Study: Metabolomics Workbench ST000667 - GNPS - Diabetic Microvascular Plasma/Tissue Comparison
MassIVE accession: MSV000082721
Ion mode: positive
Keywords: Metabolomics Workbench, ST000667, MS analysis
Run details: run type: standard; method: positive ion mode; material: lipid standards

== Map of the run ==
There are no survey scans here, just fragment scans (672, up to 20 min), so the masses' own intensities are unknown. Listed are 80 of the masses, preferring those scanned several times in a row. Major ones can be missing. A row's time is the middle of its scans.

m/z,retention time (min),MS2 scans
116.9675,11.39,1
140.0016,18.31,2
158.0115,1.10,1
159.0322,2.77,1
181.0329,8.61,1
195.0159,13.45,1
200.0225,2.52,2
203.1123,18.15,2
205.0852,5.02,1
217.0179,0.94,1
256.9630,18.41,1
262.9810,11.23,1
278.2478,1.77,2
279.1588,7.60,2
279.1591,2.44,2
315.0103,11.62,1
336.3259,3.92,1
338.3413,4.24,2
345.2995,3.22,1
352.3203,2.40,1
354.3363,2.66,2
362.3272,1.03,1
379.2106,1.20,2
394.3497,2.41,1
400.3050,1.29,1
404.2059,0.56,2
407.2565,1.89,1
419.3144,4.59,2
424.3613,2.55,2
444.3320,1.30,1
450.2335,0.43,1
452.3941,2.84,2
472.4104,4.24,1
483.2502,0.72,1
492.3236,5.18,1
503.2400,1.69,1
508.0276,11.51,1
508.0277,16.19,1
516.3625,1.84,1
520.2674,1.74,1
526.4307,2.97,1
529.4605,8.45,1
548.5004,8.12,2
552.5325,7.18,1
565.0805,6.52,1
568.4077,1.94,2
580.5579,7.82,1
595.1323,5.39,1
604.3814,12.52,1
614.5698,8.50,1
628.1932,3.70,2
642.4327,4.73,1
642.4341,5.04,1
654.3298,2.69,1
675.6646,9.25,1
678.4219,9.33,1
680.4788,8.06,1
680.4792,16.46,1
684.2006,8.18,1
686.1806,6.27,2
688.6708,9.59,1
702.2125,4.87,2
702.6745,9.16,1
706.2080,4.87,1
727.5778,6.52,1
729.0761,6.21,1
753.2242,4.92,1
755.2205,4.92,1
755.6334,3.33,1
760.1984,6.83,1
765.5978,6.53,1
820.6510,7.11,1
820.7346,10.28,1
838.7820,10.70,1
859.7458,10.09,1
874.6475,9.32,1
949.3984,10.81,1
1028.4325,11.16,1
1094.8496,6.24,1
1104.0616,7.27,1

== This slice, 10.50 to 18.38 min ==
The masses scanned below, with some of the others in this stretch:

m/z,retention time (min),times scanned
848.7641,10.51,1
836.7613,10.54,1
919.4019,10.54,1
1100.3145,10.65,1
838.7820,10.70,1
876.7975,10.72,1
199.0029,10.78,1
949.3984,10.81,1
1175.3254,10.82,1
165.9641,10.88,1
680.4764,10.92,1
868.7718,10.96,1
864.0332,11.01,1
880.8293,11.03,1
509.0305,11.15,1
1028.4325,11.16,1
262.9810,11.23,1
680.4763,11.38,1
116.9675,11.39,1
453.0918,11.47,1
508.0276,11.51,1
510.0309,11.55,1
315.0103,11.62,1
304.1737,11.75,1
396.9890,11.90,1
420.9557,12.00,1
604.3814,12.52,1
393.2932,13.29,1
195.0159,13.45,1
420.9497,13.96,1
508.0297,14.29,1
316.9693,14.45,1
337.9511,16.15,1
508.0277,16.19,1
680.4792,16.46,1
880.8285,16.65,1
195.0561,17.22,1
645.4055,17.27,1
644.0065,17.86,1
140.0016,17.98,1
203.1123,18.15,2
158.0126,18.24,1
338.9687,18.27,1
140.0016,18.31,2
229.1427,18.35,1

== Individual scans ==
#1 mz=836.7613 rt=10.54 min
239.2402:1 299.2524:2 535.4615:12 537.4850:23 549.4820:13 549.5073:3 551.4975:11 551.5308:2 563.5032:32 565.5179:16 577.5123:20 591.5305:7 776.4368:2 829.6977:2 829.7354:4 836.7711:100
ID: Ion formula C52H102NO6+; adduct and structure open. Class: Glycerolipids.
Peaks: m/z 537.4850 C34H65O4+; m/z 563.5032 C36H67O4+; m/z 565.5179 C36H69O4+; m/z 591.5305 C38H71O4+; m/z 836.7711 C52H102NO6+ precursor

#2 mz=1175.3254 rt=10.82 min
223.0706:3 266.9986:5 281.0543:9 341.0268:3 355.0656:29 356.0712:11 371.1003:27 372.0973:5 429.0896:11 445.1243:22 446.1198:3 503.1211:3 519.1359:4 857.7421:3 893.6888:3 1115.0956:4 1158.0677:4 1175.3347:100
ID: Reads as siloxane background ion.

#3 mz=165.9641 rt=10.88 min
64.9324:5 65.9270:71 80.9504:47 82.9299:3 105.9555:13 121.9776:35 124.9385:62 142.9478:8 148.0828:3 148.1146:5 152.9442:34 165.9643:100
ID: Reads as inorganic or metal-containing ion.

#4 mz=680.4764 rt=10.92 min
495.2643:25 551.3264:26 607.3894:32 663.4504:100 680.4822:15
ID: Likely Tris(2,4-di-tert-butylphenyl)phosphate, CC(C)(C)c1ccc(OP(=O)(Oc2ccc(C(C)(C)C)cc2C(C)(C)C)Oc2ccc(C(C)(C)C)cc2C(C)(C)C)c(C(C)(C)C)c1 or a close isomer (C42H63O4P, [M+NH4]+). Class: Organic phosphoric acids and derivatives.
Peaks: m/z 495.2643 C30H40O4P+; m/z 551.3264 C34H48O4P+; m/z 607.3894 C38H56O4P+ loss of C4H11N; m/z 663.4504 C42H64O4P+ loss of NH3; m/z 680.4822 C42H67NO4P+ precursor
Chance of each structure for C42H63O4P [M+NH4]+: Tris(2,4-di-tert-butylphenyl)phosphate, CC(C)(C)c1ccc(OP(=O)(Oc2ccc(C(C)(C)C)cc2C(C)(C)C)Oc2ccc(C(C)(C)C)cc2C(C)(C)C)c(C(C)(C)C)c1 0.36; tris(3,5-ditert-butylphenyl) phosphate, CC(C)(C)c1cc(OP(=O)(Oc2cc(C(C)(C)C)cc(C(C)(C)C)c2)Oc2cc(C(C)(C)C)cc(C(C)(C)C)c2)cc(C(C)(C)C)c1 0.04; something else 0.60

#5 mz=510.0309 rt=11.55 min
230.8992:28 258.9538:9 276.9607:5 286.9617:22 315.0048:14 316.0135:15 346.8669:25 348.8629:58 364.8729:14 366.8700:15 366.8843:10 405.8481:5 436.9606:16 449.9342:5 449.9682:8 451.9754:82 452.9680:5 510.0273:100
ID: Reads as inorganic or metal-containing ion.

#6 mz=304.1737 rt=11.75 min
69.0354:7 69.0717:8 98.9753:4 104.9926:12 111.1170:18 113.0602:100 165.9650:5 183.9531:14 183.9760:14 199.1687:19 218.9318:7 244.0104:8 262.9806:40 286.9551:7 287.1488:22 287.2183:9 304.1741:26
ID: Best ion formula, uncertain: C15H22N5O2+. This spectrum alone may not be enough to confirm it.
Peaks: m/z 111.1170 C8H15+; m/z 113.0602 C6H9O2+; m/z 287.1488 C15H19N4O2+ loss of NH3; m/z 304.1741 C15H22N5O2+ precursor
Chance of each structure for C15H21N5O2 [M+H]+: N=C(N)NCCCC1NC(=O)C(Cc2ccccc2)NC1=O 0.48; something else 0.52

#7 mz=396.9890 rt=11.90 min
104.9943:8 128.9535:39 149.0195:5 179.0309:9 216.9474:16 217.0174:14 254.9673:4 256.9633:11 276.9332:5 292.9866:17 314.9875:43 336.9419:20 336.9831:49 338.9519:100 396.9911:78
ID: Reads as inorganic or metal-containing ion.

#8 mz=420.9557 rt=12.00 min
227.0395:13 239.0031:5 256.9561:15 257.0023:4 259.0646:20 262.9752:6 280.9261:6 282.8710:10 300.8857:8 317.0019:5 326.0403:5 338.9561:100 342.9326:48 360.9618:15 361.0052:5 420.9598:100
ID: Reads as inorganic or metal-containing ion.

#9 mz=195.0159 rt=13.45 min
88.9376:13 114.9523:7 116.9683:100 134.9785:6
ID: Reads as inorganic or metal-containing ion.

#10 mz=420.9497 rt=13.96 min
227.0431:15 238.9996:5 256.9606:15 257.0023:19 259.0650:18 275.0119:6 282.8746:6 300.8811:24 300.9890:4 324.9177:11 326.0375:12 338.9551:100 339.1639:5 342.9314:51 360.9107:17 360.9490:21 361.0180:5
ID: Reads as inorganic or metal-containing ion.

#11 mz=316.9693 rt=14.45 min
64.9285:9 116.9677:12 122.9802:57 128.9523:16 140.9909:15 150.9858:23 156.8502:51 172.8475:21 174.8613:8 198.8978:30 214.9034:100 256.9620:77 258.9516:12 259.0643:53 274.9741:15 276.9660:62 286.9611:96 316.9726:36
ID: Mass differences fit CH2O to 286.9611. Tentative formulas, best first: C9H10BrN4O2S+ 0.12. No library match.

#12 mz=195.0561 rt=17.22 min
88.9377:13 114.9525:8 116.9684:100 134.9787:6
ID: Reads as inorganic or metal-containing ion.

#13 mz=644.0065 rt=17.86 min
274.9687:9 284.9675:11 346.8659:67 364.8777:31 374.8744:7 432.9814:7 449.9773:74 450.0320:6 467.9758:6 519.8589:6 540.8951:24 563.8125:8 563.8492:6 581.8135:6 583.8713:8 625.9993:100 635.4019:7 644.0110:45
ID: Level 4: C18H22BrF3NO16+.
Peaks: m/z 467.9758 C12H14BrF3NO10+; m/z 625.9993 C18H20BrF3NO15+ loss of H2O; m/z 644.0110 C18H22BrF3NO16+ precursor

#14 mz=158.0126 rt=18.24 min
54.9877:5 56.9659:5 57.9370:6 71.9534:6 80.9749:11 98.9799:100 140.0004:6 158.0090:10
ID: Reads as inorganic or metal-containing ion.

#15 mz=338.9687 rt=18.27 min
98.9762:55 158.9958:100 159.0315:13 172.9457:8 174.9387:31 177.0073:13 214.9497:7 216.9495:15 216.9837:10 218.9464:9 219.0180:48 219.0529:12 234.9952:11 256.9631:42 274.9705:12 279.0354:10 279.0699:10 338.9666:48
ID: Reads as inorganic or metal-containing ion. A better scan would help confirm this.

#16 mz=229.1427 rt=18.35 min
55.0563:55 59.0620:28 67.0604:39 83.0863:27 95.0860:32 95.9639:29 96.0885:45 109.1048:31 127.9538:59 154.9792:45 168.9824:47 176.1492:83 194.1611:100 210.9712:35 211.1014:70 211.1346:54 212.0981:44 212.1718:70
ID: Mass differences fit H2O to 211.1346, C6H10O4 to 83.0863. Small ions: 95.0860 C7H11+, 83.0863 C6H11+. No confident formula. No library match.

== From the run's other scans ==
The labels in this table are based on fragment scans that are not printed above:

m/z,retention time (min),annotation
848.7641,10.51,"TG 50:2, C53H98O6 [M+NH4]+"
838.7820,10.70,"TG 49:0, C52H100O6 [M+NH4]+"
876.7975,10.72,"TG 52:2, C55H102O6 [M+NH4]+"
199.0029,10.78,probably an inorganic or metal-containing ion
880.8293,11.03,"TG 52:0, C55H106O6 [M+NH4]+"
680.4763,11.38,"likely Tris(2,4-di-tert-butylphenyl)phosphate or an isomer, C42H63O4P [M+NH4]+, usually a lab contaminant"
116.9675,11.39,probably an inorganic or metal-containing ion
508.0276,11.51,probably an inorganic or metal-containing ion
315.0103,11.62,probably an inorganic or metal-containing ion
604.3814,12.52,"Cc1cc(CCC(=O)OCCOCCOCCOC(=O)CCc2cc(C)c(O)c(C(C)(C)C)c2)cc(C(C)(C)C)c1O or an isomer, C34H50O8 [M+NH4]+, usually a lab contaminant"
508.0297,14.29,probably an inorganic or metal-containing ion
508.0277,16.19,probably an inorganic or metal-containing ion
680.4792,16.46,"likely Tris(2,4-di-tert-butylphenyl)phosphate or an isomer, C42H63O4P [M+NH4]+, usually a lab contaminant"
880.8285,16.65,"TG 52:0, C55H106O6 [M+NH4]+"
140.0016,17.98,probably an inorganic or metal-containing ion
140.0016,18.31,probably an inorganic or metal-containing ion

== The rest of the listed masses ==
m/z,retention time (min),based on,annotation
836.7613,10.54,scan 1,C52H102NO6+
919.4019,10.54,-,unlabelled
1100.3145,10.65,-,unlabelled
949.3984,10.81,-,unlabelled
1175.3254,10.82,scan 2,probably a siloxane background ion
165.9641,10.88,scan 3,probably an inorganic or metal-containing ion
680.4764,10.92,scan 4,"likely Tris(2,4-di-tert-butylphenyl)phosphate or an isomer, C42H63O4P [M+NH4]+, usually a lab contaminant"
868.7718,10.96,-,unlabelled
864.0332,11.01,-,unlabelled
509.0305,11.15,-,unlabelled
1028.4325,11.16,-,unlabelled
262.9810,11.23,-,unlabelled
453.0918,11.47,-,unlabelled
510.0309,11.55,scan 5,probably an inorganic or metal-containing ion
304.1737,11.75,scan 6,tentatively C15H22N5O2+
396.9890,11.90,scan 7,probably an inorganic or metal-containing ion
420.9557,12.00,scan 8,probably an inorganic or metal-containing ion
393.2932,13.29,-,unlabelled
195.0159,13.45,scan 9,probably an inorganic or metal-containing ion
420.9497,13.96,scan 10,probably an inorganic or metal-containing ion
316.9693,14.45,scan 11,unlabelled
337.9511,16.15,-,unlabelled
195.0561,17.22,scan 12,probably an inorganic or metal-containing ion
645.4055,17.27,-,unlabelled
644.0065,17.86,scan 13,C18H22BrF3NO16+
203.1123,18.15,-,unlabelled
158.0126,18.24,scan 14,probably an inorganic or metal-containing ion
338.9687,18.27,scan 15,probably an inorganic or metal-containing ion
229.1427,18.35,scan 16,unlabelled